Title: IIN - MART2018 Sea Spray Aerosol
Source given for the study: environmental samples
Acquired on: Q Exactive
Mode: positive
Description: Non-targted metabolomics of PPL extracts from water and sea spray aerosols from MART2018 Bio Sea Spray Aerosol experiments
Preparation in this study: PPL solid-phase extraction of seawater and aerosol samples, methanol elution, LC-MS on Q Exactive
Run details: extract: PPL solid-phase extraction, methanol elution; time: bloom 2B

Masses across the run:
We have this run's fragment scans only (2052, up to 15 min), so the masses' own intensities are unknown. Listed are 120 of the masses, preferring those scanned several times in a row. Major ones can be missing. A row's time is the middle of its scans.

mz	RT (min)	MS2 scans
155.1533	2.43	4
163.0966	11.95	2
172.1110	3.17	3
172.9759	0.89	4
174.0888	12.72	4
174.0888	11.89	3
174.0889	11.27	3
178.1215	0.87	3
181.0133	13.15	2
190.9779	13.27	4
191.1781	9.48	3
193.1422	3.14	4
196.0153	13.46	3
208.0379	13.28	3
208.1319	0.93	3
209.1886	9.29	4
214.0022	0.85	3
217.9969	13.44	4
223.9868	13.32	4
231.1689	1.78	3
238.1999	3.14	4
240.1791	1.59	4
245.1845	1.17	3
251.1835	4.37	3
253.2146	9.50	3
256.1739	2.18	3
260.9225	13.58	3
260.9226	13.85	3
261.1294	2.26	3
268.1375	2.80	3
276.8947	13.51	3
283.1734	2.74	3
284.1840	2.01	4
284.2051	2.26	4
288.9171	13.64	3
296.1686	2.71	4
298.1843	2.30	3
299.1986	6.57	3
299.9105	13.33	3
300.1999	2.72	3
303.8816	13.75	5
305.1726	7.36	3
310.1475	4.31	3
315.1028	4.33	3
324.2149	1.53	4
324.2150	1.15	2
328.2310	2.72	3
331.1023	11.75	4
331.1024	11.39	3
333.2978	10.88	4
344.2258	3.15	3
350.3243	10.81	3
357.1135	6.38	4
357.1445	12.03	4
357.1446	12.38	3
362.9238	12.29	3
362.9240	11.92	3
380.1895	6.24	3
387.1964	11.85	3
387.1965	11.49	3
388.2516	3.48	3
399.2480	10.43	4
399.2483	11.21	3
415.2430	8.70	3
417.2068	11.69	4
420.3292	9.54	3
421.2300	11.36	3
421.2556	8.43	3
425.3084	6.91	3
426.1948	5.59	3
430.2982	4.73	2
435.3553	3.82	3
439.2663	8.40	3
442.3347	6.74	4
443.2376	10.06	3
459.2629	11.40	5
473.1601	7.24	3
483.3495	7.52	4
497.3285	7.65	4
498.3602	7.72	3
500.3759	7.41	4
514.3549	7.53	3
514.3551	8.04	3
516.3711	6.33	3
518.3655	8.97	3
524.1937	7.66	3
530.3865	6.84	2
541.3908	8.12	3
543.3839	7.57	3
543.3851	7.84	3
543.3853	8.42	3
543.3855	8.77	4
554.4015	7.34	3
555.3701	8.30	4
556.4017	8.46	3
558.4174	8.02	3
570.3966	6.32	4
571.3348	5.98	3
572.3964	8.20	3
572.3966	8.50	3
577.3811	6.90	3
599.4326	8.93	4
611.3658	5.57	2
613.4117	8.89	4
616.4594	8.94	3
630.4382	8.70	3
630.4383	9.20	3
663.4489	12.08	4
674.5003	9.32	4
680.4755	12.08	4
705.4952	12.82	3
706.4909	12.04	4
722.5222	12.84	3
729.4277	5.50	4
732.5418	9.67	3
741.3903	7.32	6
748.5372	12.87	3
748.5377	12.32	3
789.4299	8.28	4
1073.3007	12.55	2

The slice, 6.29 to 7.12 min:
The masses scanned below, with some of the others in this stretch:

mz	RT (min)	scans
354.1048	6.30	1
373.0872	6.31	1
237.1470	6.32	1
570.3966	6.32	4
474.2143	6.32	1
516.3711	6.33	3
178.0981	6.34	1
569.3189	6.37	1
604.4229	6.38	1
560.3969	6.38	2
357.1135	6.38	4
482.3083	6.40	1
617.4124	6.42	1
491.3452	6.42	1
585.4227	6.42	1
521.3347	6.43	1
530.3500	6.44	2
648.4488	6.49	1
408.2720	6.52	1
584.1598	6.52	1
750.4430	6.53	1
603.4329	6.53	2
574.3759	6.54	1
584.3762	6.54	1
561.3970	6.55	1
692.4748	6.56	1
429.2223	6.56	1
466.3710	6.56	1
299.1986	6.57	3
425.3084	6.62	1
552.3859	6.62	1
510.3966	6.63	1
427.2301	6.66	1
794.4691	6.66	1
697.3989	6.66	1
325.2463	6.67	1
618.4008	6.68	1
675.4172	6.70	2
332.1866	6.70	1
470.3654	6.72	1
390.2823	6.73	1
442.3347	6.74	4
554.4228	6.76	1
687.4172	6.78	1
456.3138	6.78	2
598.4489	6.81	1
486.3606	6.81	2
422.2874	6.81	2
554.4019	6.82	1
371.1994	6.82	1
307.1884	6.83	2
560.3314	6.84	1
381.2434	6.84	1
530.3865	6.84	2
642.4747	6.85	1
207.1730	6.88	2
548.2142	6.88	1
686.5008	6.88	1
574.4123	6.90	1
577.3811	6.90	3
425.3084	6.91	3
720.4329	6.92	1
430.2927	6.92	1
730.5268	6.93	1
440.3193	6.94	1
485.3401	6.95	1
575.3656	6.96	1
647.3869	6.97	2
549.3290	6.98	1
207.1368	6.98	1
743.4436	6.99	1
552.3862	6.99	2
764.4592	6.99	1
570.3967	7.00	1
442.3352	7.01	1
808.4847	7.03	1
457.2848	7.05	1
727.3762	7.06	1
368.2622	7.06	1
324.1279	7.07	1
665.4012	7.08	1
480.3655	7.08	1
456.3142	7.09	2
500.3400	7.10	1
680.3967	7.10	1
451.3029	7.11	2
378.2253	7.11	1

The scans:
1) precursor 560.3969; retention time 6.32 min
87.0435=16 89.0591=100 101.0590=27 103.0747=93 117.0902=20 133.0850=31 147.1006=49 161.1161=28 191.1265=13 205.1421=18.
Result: Ion C26H58NO11+, likely [M+NH4]+ of C26H54O11; structure open. (p = 0.96). Class: Organooxygen compounds.
Peak formulas, by exact mass: 87.0435 C4H7O2+; 89.0591 C4H9O2+; 101.0590 C5H9O2+; 103.0747 C5H11O2+; 117.0902 C6H13O2+; 133.0850 C6H13O3+; 147.1006 C7H15O3+; 161.1161 C8H17O3+; 191.1265 C9H19O4+; 205.1421 C10H21O4+

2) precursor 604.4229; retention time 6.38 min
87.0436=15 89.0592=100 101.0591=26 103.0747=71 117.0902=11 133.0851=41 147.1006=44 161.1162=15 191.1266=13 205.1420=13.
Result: Ion C28H62NO12+, likely [M+NH4]+ of C28H58O12; structure open. (p = 0.94). Class: Organooxygen compounds.
Peak formulas, by exact mass: 87.0436 C4H7O2+; 89.0592 C4H9O2+; 101.0591 C5H9O2+; 103.0747 C5H11O2+; 117.0902 C6H13O2+; 133.0851 C6H13O3+; 147.1006 C7H15O3+; 161.1162 C8H17O3+; 191.1266 C9H19O4+; 205.1420 C10H21O4+

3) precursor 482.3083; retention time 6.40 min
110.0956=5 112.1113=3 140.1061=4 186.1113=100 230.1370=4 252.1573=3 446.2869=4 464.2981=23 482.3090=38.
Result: Composition C26H44NO7+; not identified further. (p = 0.99).
Peak formulas, by exact mass: 110.0956 C7H12N+; 186.1113 C9H16NO3+; 230.1370 C11H20NO4+; 446.2869 C26H40NO5+ loss of 2 H2O; 464.2981 C26H42NO6+ loss of H2O; 482.3090 precursor

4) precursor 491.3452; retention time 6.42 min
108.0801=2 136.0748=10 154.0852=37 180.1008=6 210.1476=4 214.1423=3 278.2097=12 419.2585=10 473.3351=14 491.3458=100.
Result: Formula only (level 4): ion C28H47N2O5+; adduct uncertain.
Peak formulas, by exact mass: 108.0801 C7H10N+; 136.0748 C8H10NO+; 154.0852 C8H12NO2+; 180.1008 C10H14NO2+; 210.1476 C12H20NO2+; 214.1423 C11H20NO3+; 278.2097 C17H28NO2+; 473.3351 C28H45N2O4+ loss of H2O; 491.3458 precursor

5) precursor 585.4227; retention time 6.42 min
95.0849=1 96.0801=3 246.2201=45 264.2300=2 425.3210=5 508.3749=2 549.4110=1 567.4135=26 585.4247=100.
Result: Composition C35H57N2O5+; not identified further. (p = 0.99).
Peak formulas, by exact mass: 96.0801 C6H10N+; 246.2201 C17H28N+; 567.4135 C35H55N2O4+ loss of H2O; 585.4247 precursor

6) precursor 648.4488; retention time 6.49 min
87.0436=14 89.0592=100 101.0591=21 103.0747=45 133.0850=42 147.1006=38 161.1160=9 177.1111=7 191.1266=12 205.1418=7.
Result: Ion C30H66NO13+, likely [M+NH4]+ of C30H62O13; structure open. (p = 0.87). Class: Organooxygen compounds.
Peak formulas, by exact mass: 87.0436 C4H7O2+; 89.0592 C4H9O2+; 101.0591 C5H9O2+; 103.0747 C5H11O2+; 133.0850 C6H13O3+; 147.1006 C7H15O3+; 161.1160 C8H17O3+; 177.1111 C8H17O4+; 191.1266 C9H19O4+; 205.1418 C10H21O4+

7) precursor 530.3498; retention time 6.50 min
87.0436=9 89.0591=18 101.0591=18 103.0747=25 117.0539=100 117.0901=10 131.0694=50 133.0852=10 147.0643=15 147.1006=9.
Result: Ion C24H52NO11+, likely [M+NH4]+ of C24H48O11; structure open. (p = 0.99). Class: Carboxylic acids and derivatives.
Peak formulas, by exact mass: 87.0436 C4H7O2+; 89.0591 C4H9O2+; 101.0591 C5H9O2+; 103.0747 C5H11O2+; 117.0539 C5H9O3+; 117.0901 C6H13O2+; 131.0694 C6H11O3+; 133.0852 C6H13O3+; 147.0643 C6H11O4+; 147.1006 C7H15O3+
Ranked candidates for C24H48O11 [M+NH4]+: COCCOCCOCCOCCOCCOCCOCCOCCOCCC(=O)OC(C)(C)C: 0.09; CCCCOCCOCCOCCOCCOCCOCCOCCOCCOCCC(=O)OC: 0.05; not listed: 0.86

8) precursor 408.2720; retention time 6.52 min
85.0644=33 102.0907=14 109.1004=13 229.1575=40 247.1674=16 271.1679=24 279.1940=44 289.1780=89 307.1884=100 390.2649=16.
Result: Composition C23H38NO5+; not identified further. (p = 1.00).
Peak formulas, by exact mass: 85.0644 C5H9O+; 102.0907 C5H12NO+; 109.1004 C8H13+; 229.1575 C16H21O+ loss of C7H17NO4; 247.1674 C16H23O2+ loss of C7H15NO3; 279.1940 C17H27O3+ loss of C6H11NO2; 289.1780 C18H25O3+ loss of C5H13NO2; 307.1884 C18H27O4+ loss of C5H11NO

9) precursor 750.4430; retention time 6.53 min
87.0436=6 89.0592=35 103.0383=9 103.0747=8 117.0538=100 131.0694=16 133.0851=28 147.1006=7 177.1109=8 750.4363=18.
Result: Ion C33H68NO17+, likely [M+NH4]+ of C33H64O17; structure open. This scan alone may not settle the call. (p = 0.86).
Peak formulas, by exact mass: 87.0436 C4H7O2+; 89.0592 C4H9O2+; 103.0383 C4H7O3+; 103.0747 C5H11O2+; 117.0538 C5H9O3+; 131.0694 C6H11O3+; 133.0851 C6H13O3+; 147.1006 C7H15O3+; 177.1109 C8H17O4+; 750.4363 precursor
Ranked candidates for C33H64O17 [M+NH4]+: COC(=O)COCCOCCOCCOCCOCCOCCOCCOCCOCCOCCOCCOCCOCC(=O)OC(C)(C)C: 0.04; CC(C)(C)OC(=O)COCCOCCOCCOCCOCCOCCOCCOCCOCCOCCOCCOCCOCCC(=O)O: 0.03; CCOC(=O)CCOCCOCCOCCOCCOCCOCCOCCOCCOCCOCCOCCOCCOCCC(=O)OC: 0.03; not listed: 0.90

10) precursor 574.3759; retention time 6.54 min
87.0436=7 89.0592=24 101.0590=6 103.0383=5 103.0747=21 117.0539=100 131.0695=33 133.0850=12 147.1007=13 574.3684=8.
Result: Ion C26H56NO12+, likely [M+NH4]+ of C26H52O12; structure open. (p = 0.97). Class: Carboxylic acids and derivatives.
Peak formulas, by exact mass: 87.0436 C4H7O2+; 89.0592 C4H9O2+; 101.0590 C5H9O2+; 103.0383 C4H7O3+; 103.0747 C5H11O2+; 117.0539 C5H9O3+; 131.0695 C6H11O3+; 133.0850 C6H13O3+; 147.1007 C7H15O3+
Ranked candidates for C26H52O12 [M+NH4]+: COCCOCCOCCOCCOCCOCCOCCOCCOCCOCCC(=O)OC(C)(C)C: 0.07; CCOCCOCCOCCOCCOCCOCCOCCOCCOCCOCC(=O)OC(C)(C)C: 0.05; CCCCOCCOCCOCCOCCOCCOCCOCCOCCOCCOCCC(=O)OC: 0.04; not listed: 0.84

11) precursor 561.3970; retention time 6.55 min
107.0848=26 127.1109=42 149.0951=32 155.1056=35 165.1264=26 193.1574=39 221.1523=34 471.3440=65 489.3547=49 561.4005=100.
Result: By mass alone: 165.1264 C11H17O+, 155.1056 C9H15O2+, 149.0951 C10H13O+, 127.1109 C8H15O+, 107.0848 C8H11+. No formula scored well. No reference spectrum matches.

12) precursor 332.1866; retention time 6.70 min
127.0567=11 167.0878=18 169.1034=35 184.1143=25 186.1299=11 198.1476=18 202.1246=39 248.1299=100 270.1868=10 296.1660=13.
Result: Ion C16H30NO4S+, likely [M+H]+ of C16H29NO4S; structure open. (p = 0.91).
Peak formulas, by exact mass: 127.0567 C7H11S+; 167.0878 C10H15S+ loss of C6H15NO4; 169.1034 C10H17S+ loss of C6H13NO4; 184.1143 C10H18NS+ loss of C6H12O4; 186.1299 C10H20NS+ loss of C6H10O4; 198.1476 C11H20NO2+ loss of C5H10O2S; 202.1246 C10H20NOS+ loss of C6H10O3; 248.1299 C11H22NO3S+ loss of C5H8O; 270.1868 C15H28NOS+ loss of CH2O3; 296.1660 C16H26NO2S+ loss of 2 H2O

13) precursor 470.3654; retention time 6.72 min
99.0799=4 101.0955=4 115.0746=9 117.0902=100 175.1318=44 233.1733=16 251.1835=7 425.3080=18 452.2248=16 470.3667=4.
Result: Precursor loses C2H7N to 425.3080. By mass alone: 117.0902 C6H13O2+, 115.0746 C6H11O2+. No formula scored well. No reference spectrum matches.

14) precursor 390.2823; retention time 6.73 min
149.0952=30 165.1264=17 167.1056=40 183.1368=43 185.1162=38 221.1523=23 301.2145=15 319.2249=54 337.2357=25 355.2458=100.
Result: Ion C20H40NO6+, likely [M+NH4]+ of C20H36O6; structure open. (p = 0.99).
Peak formulas, by exact mass: 149.0952 C10H13O+; 165.1264 C11H17O+; 167.1056 C10H15O2+; 183.1368 C11H19O2+; 185.1162 C10H17O3+; 301.2145 C20H29O2+; 319.2249 C20H31O3+; 337.2357 C20H33O4+ loss of 2 H2O + NH3; 355.2458 C20H35O5+ loss of H2O + NH3

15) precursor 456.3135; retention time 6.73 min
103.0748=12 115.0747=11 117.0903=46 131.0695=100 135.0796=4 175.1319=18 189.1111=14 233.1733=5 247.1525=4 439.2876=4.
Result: Ion C21H46NO9+, likely [M+NH4]+ of C21H42O9; structure open. (p = 0.97). Class: Organooxygen compounds.
Peak formulas, by exact mass: 103.0748 C5H11O2+; 115.0747 C6H11O2+; 117.0903 C6H13O2+; 131.0695 C6H11O3+; 175.1319 C9H19O3+; 189.1111 C9H17O4+; 233.1733 C12H25O4+
Ranked candidates for C21H42O9 [M+NH4]+: CC(O)COC(C)COC(C)COC(C)COC(C)COC(C)COC(C)C(=O)O (in silico): 0.19; CC(O)COC(C)COC(C)COC(C)COC(C)COC(C)COCCC(=O)O: 0.08; not listed: 0.73

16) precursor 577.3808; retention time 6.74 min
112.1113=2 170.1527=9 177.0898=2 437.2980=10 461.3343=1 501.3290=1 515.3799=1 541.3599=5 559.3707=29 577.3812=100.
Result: Ion formula probably C32H53N2O7+. (p = 0.66).
Peak formulas, by exact mass: 112.1113 C7H14N+; 170.1527 C10H20NO+; 177.0898 C11H13O2+; 437.2980 C24H41N2O5+ loss of C8H12O2; 461.3343 C27H45N2O4+ loss of C5H8O3; 501.3290 C29H45N2O5+ loss of C3H8O2; 515.3799 C31H51N2O4+ loss of CH2O3; 541.3599 C32H49N2O5+ loss of 2 H2O; 559.3707 C32H51N2O6+ loss of H2O; 577.3812 precursor

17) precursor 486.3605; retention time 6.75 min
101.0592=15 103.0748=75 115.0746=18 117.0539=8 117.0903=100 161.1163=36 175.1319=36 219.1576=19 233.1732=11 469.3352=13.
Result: Ion C23H52NO9+, likely [M+NH4]+ of C23H48O9; structure open. (p = 0.99).
Peak formulas, by exact mass: 101.0592 C5H9O2+; 103.0748 C5H11O2+; 115.0746 C6H11O2+; 117.0539 C5H9O3+; 117.0903 C6H13O2+; 161.1163 C8H17O3+; 175.1319 C9H19O3+; 219.1576 C11H23O4+; 233.1732 C12H25O4+; 469.3352 C23H49O9+ loss of NH3

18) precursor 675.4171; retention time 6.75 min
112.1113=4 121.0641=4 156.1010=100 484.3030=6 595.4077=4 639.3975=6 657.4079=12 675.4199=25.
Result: Ion C37H59N2O9+, likely [M+H]+ of C37H58N2O9; structure open. This ion alone may not settle the call. (p = 0.70).
Peak formulas, by exact mass: 112.1113 C7H14N+; 156.1010 C8H14NO2+; 484.3030 C29H42NO5+ loss of C8H17NO4; 639.3975 C37H55N2O7+ loss of 2 H2O; 657.4079 C37H57N2O8+ loss of H2O; 675.4199 precursor

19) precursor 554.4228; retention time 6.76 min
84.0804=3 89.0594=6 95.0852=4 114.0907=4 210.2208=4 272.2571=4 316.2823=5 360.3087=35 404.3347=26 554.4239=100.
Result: Ion C28H60NO9+, likely [M+H]+ of C28H59NO9; structure open. (p = 0.76).
Peak formulas, by exact mass: 84.0804 C5H10N+; 89.0594 C4H9O2+; 95.0852 C7H11+; 114.0907 C6H12NO+; 210.2208 C14H28N+; 272.2571 C16H34NO2+; 316.2823 C18H38NO3+; 360.3087 C20H42NO4+ loss of C8H18O5; 404.3347 C22H46NO5+ loss of C6H14O4; 554.4239 precursor
Ranked candidates for C28H59NO9 [M+H]+: CCCCCCCCCCN(CCOCCOCCOCCO)CCOCCOCCOCCOCCO (in silico): 0.21; not listed: 0.79

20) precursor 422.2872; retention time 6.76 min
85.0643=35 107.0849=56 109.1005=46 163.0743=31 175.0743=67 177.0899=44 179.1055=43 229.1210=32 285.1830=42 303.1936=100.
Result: Composition C24H40NO5+; not identified further. (p = 0.94).
Peak formulas, by exact mass: 85.0643 C5H9O+; 107.0849 C8H11+; 109.1005 C8H13+; 163.0743 C10H11O2+; 175.0743 C11H11O2+; 177.0899 C11H13O2+; 179.1055 C11H15O2+; 229.1210 C15H17O2+; 303.1936 C19H27O3+ loss of C5H13NO2

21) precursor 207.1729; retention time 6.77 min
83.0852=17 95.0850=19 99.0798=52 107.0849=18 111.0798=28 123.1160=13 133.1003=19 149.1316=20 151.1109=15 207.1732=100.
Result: Ion C14H23O+, likely [M+H]+ of C14H22O; structure open. (p = 0.74).
Peak formulas, by exact mass: 83.0852 C6H11+ loss of C8H12O; 95.0850 C7H11+ loss of C7H12O; 99.0798 C6H11O+ loss of C8H12; 107.0849 C8H11+ loss of C6H12O; 111.0798 C7H11O+ loss of C7H12; 123.1160 C9H15+ loss of C5H8O; 133.1003 C10H13+ loss of C4H10O; 149.1316 C11H17+ loss of C3H6O; 151.1109 C10H15O+ loss of C4H8; 207.1732 precursor

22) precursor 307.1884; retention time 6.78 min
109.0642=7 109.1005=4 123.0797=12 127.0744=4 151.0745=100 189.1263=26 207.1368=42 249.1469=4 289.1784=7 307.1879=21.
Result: Composition C18H27O4+; not identified further. (p = 0.97).
Peak formulas, by exact mass: 109.0642 C7H9O+ loss of C11H18O3; 123.0797 C8H11O+ loss of C10H16O3; 151.0745 C9H11O2+ loss of C9H16O2; 189.1263 C13H17O+ loss of C5H10O3; 207.1368 C13H19O2+ loss of C5H8O2; 249.1469 C15H21O3+ loss of C3H6O; 289.1784 C18H25O3+ loss of H2O; 307.1879 precursor

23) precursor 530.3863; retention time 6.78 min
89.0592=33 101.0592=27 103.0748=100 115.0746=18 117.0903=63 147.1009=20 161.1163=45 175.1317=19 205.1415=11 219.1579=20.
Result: Ion C25H56NO10+, likely [M+NH4]+ of C25H52O10; structure open. (p = 0.96). Class: Organooxygen compounds.
Peak formulas, by exact mass: 89.0592 C4H9O2+; 101.0592 C5H9O2+; 103.0748 C5H11O2+; 115.0746 C6H11O2+; 117.0903 C6H13O2+; 147.1009 C7H15O3+; 161.1163 C8H17O3+; 175.1317 C9H19O3+; 205.1415 C10H21O4+; 219.1579 C11H23O4+

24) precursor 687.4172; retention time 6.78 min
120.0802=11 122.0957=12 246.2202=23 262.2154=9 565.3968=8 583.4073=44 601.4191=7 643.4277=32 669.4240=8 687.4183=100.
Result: Precursor loses CO2 to 643.4277, C3H2O3 to 601.4191. By mass alone: 122.0957 C8H12N+, 120.0802 C8H10N+. Often a marker: 120.0802 (phenylalanine immonium); isomers are possible. Formula candidates: C38H59N2O9+, score 0.21. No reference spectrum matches.

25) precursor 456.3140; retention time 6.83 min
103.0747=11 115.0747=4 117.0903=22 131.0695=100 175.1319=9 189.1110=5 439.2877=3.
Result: Ion C21H46NO9+, likely [M+NH4]+ of C21H42O9; structure open. (p = 0.99). Class: Organooxygen compounds.
Peak formulas, by exact mass: 103.0747 C5H11O2+; 117.0903 C6H13O2+; 131.0695 C6H11O3+; 175.1319 C9H19O3+; 189.1110 C9H17O4+
Ranked candidates for C21H42O9 [M+NH4]+: CC(O)COC(C)COC(C)COC(C)COC(C)COC(C)COC(C)C(=O)O (in silico): 0.19; CC(O)COC(C)COC(C)COC(C)COC(C)COC(C)COCCC(=O)O: 0.08; not listed: 0.73

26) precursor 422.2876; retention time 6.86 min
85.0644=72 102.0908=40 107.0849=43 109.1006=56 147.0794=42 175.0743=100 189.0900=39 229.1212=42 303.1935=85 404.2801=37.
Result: Composition C24H40NO5+; not identified further. (p = 0.94).
Peak formulas, by exact mass: 85.0644 C5H9O+; 102.0908 C5H12NO+; 107.0849 C8H11+; 109.1006 C8H13+; 147.0794 C10H11O+; 175.0743 C11H11O2+; 189.0900 C12H13O2+; 229.1212 C15H17O2+; 303.1935 C19H27O3+ loss of C5H13NO2

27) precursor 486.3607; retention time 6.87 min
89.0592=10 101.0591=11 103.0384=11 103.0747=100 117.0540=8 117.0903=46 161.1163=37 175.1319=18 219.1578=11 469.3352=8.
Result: Ion C23H52NO9+, likely [M+NH4]+ of C23H48O9; structure open. (p = 0.96).
Peak formulas, by exact mass: 89.0592 C4H9O2+; 101.0591 C5H9O2+; 103.0384 C4H7O3+; 103.0747 C5H11O2+; 117.0540 C5H9O3+; 117.0903 C6H13O2+; 161.1163 C8H17O3+; 175.1319 C9H19O3+; 219.1578 C11H23O4+; 469.3352 C23H49O9+ loss of NH3

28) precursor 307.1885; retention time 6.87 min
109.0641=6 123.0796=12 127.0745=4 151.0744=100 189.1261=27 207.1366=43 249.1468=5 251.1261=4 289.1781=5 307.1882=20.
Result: Composition C18H27O4+; not identified further. (p = 0.97).
Peak formulas, by exact mass: 109.0641 C7H9O+ loss of C11H18O3; 123.0796 C8H11O+ loss of C10H16O3; 151.0744 C9H11O2+ loss of C9H16O2; 189.1261 C13H17O+ loss of C5H10O3; 207.1366 C13H19O2+ loss of C5H8O2; 249.1468 C15H21O3+ loss of C3H6O; 289.1781 C18H25O3+ loss of H2O; 307.1882 precursor

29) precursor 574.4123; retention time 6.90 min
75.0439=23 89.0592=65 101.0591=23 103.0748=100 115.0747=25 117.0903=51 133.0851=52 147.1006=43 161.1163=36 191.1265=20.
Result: Ion C27H60NO11+, likely [M+NH4]+ of C27H56O11; structure open. (p = 0.97). Class: Organooxygen compounds.
Peak formulas, by exact mass: 75.0439 C3H7O2+; 89.0592 C4H9O2+; 101.0591 C5H9O2+; 103.0748 C5H11O2+; 115.0747 C6H11O2+; 117.0903 C6H13O2+; 133.0851 C6H13O3+; 147.1006 C7H15O3+; 161.1163 C8H17O3+; 191.1265 C9H19O4+

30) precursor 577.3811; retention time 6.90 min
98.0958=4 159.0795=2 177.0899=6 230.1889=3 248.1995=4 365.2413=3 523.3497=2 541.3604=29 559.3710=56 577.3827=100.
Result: Composition C32H53N2O7+; not identified further. (p = 0.94).
Peak formulas, by exact mass: 98.0958 C6H12N+; 159.0795 C11H11O+; 177.0899 C11H13O2+; 230.1889 C16H24N+; 248.1995 C16H26NO+; 365.2413 C20H33N2O4+; 541.3604 C32H49N2O5+ loss of 2 H2O; 559.3710 C32H51N2O6+ loss of H2O; 577.3827 precursor

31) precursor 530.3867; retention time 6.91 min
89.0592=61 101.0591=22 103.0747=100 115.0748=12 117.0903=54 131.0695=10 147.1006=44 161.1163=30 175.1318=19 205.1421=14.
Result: Ion C25H56NO10+, likely [M+NH4]+ of C25H52O10; structure open. (p = 0.96). Class: Organooxygen compounds.
Peak formulas, by exact mass: 89.0592 C4H9O2+; 101.0591 C5H9O2+; 103.0747 C5H11O2+; 115.0748 C6H11O2+; 117.0903 C6H13O2+; 131.0695 C6H11O3+; 147.1006 C7H15O3+; 161.1163 C8H17O3+; 175.1318 C9H19O3+; 205.1421 C10H21O4+

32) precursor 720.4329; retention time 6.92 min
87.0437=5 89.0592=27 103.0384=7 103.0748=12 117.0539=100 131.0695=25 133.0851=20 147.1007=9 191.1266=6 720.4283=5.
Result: Ion C32H66NO16+, likely [M+NH4]+ of C32H62O16; structure open. (p = 1.00).
Peak formulas, by exact mass: 87.0437 C4H7O2+; 89.0592 C4H9O2+; 103.0384 C4H7O3+; 103.0748 C5H11O2+; 117.0539 C5H9O3+; 131.0695 C6H11O3+; 133.0851 C6H13O3+; 147.1007 C7H15O3+; 191.1266 C9H19O4+; 720.4283 precursor

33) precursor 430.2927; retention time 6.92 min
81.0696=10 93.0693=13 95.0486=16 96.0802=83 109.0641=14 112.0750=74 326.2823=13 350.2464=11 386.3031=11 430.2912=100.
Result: Composition C26H40NO4+; not identified further. (p = 1.00).
Peak formulas, by exact mass: 81.0696 C6H9+; 93.0693 C7H9+; 95.0486 C6H7O+; 96.0802 C6H10N+; 109.0641 C7H9O+; 112.0750 C6H10NO+; 326.2823 C23H36N+ loss of C3H4O4; 350.2464 C24H32NO+; 386.3031 C25H40NO2+ loss of CO2; 430.2912 precursor

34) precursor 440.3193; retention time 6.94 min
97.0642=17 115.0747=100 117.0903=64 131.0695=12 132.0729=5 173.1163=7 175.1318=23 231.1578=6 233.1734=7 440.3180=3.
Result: Ion C21H46NO8+, likely [M+NH4]+ of C21H42O8; structure open. (p = 0.98). Class: Organooxygen compounds.
Peak formulas, by exact mass: 97.0642 C6H9O+; 115.0747 C6H11O2+; 117.0903 C6H13O2+; 131.0695 C6H11O3+; 173.1163 C9H17O3+; 175.1318 C9H19O3+; 231.1578 C12H23O4+; 233.1734 C12H25O4+; 440.3180 precursor
Ranked candidates for C21H42O8 [M+NH4]+: CC(O)COC(C)COC(C)COC(C)COC(C)COC(C)COCC1CO1 (in silico): 0.13; not listed: 0.87

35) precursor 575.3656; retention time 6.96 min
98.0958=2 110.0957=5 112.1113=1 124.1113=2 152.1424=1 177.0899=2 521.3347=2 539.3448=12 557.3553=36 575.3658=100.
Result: Ion C32H51N2O7+, likely [M+H]+ of C32H50N2O7; structure open. (p = 0.72).
Peak formulas, by exact mass: 98.0958 C6H12N+; 110.0957 C7H12N+; 112.1113 C7H14N+; 124.1113 C8H14N+; 152.1424 C10H18N+; 177.0899 C11H13O2+; 521.3347 C32H45N2O4+ loss of 3 H2O; 539.3448 C32H47N2O5+ loss of 2 H2O; 557.3553 C32H49N2O6+ loss of H2O; 575.3658 precursor

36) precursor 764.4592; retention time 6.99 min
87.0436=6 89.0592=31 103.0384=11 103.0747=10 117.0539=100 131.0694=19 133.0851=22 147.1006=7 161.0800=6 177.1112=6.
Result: Ion C34H70NO17+, likely [M+NH4]+ of C34H66O17; structure open. (p = 0.99). Class: Carboxylic acids and derivatives.
Peak formulas, by exact mass: 87.0436 C4H7O2+; 89.0592 C4H9O2+; 103.0384 C4H7O3+; 103.0747 C5H11O2+; 117.0539 C5H9O3+; 131.0694 C6H11O3+; 133.0851 C6H13O3+; 147.1006 C7H15O3+; 161.0800 C7H13O4+; 177.1112 C8H17O4+
Ranked candidates for C34H66O17 [M+NH4]+: COC(=O)COCCOCCOCCOCCOCCOCCOCCOCCOCCOCCOCCOCCOCCC(=O)OC(C)(C)C: 0.06; COC(=O)CCOCCOCCOCCOCCOCCOCCOCCOCCOCCOCCOCCOCCOCC(=O)OC(C)(C)C: 0.05; not listed: 0.89

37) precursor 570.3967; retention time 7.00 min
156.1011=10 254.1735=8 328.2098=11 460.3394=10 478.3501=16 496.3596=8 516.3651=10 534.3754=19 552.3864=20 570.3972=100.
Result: Ion C31H56NO8+, likely [M+H]+ of C31H55NO8; structure open. (p = 0.77).
Peak formulas, by exact mass: 156.1011 C8H14NO2+; 254.1735 C14H24NO3+; 328.2098 C17H30NO5+; 460.3394 C28H46NO4+; 478.3501 C28H48NO5+ loss of C3H8O3; 496.3596 C28H50NO6+ loss of C3H6O2; 516.3651 C31H50NO5+ loss of 3 H2O; 534.3754 C31H52NO6+ loss of 2 H2O; 552.3864 C31H54NO7+ loss of H2O; 570.3972 precursor

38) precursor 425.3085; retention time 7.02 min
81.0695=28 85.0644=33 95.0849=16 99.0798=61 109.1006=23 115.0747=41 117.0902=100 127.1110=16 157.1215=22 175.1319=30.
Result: Composition C21H45O8+; not identified further. (p = 0.97). Class: Organooxygen compounds.
Peak formulas, by exact mass: 81.0695 C6H9+; 85.0644 C5H9O+; 95.0849 C7H11+; 99.0798 C6H11O+; 109.1006 C8H13+; 115.0747 C6H11O2+; 117.0902 C6H13O2+; 127.1110 C8H15O+; 157.1215 C9H17O2+; 175.1319 C9H19O3+

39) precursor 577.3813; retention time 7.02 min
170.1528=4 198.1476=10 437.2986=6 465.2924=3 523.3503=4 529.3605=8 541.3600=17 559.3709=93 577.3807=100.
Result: Ion formula probably C32H53N2O7+. (p = 0.55).
Peak formulas, by exact mass: 170.1528 C10H20NO+; 198.1476 C11H20NO2+; 437.2986 C24H41N2O5+ loss of C8H12O2; 523.3503 C32H47N2O4+ loss of 3 H2O; 529.3605 C31H49N2O5+ loss of CH4O2; 541.3600 C32H49N2O5+ loss of 2 H2O; 559.3709 C32H51N2O6+ loss of H2O; 577.3807 precursor

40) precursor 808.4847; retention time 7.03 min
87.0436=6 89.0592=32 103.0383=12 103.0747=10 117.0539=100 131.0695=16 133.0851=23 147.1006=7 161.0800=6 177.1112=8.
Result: Ion C36H74NO18+, likely [M+NH4]+ of C36H70O18; structure open. (p = 0.98).
Peak formulas, by exact mass: 87.0436 C4H7O2+; 89.0592 C4H9O2+; 103.0383 C4H7O3+; 103.0747 C5H11O2+; 117.0539 C5H9O3+; 131.0695 C6H11O3+; 133.0851 C6H13O3+; 147.1006 C7H15O3+; 161.0800 C7H13O4+; 177.1112 C8H17O4+

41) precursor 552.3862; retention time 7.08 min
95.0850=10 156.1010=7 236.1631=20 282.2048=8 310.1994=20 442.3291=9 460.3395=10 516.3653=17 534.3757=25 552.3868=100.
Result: Elutes with scan 37, and together they fit one molecule, C31H55NO8, as [M+H]+ there and [M+H-H2O]+ here. The ion is then C31H54NO7+.
Peak formulas, by exact mass: 95.0850 C7H11+; 156.1010 C8H14NO2+; 236.1631 C14H22NO2+; 282.2048 C16H28NO3+; 310.1994 C17H28NO4+; 442.3291 C28H44NO3+; 460.3395 C28H46NO4+ loss of C3H8O3; 516.3653 C31H50NO5+ loss of 2 H2O; 534.3757 C31H52NO6+ loss of H2O; 552.3868 precursor

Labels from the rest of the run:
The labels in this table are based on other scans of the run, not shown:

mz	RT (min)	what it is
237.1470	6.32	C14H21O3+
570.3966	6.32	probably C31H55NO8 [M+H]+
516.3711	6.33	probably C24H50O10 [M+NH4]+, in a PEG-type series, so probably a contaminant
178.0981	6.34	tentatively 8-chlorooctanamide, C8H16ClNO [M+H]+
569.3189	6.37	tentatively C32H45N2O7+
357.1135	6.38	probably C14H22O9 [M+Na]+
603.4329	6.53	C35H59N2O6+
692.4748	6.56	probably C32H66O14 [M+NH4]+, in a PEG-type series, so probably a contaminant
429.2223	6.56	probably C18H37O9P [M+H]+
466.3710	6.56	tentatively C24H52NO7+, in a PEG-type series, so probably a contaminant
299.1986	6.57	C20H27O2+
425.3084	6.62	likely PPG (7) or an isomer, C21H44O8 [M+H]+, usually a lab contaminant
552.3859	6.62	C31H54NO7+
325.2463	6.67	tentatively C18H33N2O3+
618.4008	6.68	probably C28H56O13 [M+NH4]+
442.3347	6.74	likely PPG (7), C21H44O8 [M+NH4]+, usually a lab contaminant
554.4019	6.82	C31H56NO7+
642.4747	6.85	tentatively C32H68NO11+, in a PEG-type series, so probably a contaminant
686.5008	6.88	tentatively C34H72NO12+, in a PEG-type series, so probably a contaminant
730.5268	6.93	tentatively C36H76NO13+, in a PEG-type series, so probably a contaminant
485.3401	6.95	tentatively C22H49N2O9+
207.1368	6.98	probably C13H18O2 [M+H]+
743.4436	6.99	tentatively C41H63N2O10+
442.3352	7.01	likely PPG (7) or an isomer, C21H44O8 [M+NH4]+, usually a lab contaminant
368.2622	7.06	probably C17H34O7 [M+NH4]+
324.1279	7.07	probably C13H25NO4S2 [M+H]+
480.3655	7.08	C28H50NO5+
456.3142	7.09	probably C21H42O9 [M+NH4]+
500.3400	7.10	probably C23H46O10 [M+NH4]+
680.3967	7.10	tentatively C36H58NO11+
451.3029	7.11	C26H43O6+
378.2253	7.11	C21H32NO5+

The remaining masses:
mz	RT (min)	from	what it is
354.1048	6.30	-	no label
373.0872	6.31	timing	probably [M+K]+ of the molecule that gives 357.1135 (C14H22O9)
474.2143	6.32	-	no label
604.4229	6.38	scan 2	probably C28H58O12 [M+NH4]+, in a PEG-type series, so probably a contaminant
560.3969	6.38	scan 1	probably C26H54O11 [M+NH4]+, in a PEG-type series, so probably a contaminant
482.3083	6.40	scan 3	C26H44NO7+
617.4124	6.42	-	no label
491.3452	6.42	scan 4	C28H47N2O5+
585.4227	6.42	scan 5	C35H57N2O5+
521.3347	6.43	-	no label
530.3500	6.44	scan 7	probably C24H48O11 [M+NH4]+
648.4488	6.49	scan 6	probably C30H62O13 [M+NH4]+, in a PEG-type series, so probably a contaminant
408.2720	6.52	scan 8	C23H38NO5+
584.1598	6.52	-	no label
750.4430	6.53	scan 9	probably C33H64O17 [M+NH4]+
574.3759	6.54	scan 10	probably C26H52O12 [M+NH4]+
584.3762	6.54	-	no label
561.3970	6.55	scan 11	no label
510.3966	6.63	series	likely a PEG-type polymer or detergent, in a series with steps of C2H4O
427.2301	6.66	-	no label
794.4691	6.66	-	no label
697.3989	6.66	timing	probably [M+Na]+ of the molecule that gives 675.4172 (C37H58N2O9)
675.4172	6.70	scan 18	probably C37H58N2O9 [M+H]+
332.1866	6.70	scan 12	probably C16H29NO4S [M+H]+
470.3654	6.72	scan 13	no label
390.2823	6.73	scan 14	probably C20H36O6 [M+NH4]+
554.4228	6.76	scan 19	probably C28H59NO9 [M+H]+, in a PEG-type series, so probably a contaminant
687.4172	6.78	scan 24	no label
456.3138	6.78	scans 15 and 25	probably C21H42O9 [M+NH4]+
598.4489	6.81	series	likely a PEG-type polymer or detergent, in a series with steps of C2H4O
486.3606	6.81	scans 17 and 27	probably C23H48O9 [M+NH4]+
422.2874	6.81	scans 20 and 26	C24H40NO5+
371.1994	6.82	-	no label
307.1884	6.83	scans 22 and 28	C18H27O4+
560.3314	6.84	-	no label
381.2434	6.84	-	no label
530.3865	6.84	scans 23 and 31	probably C25H52O10 [M+NH4]+
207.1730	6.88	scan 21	probably C14H22O [M+H]+
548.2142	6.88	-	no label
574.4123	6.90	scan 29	probably C27H56O11 [M+NH4]+
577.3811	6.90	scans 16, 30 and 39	tentatively C32H53N2O7+
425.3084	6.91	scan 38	C21H45O8+
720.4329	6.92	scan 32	probably C32H62O16 [M+NH4]+
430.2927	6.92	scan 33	C26H40NO4+
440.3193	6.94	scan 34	probably C21H42O8 [M+NH4]+
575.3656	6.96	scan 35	probably C32H50N2O7 [M+H]+
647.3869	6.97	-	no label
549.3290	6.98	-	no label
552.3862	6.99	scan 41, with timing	probably [M+H-H2O]+ of the molecule that gives 570.3967 (C31H55NO8)
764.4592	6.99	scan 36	probably C34H66O17 [M+NH4]+
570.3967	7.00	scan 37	probably C31H55NO8 [M+H]+
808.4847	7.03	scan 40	probably C36H70O18 [M+NH4]+
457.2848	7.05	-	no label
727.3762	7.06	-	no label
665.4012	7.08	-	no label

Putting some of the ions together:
- At 6.38 min, 2 masses probably come from one molecule, C14H22O9: 357.1135 [M+Na]+ and 373.0872 [M+K]+.
- At 6.70 min, 2 masses probably come from one molecule, C37H58N2O9: 675.4172 [M+H]+ and 697.3989 [M+Na]+.
- At 7.00 min, 2 masses probably come from one molecule, C31H55NO8: 570.3967 [M+H]+ and 552.3862 [M+H-H2O]+.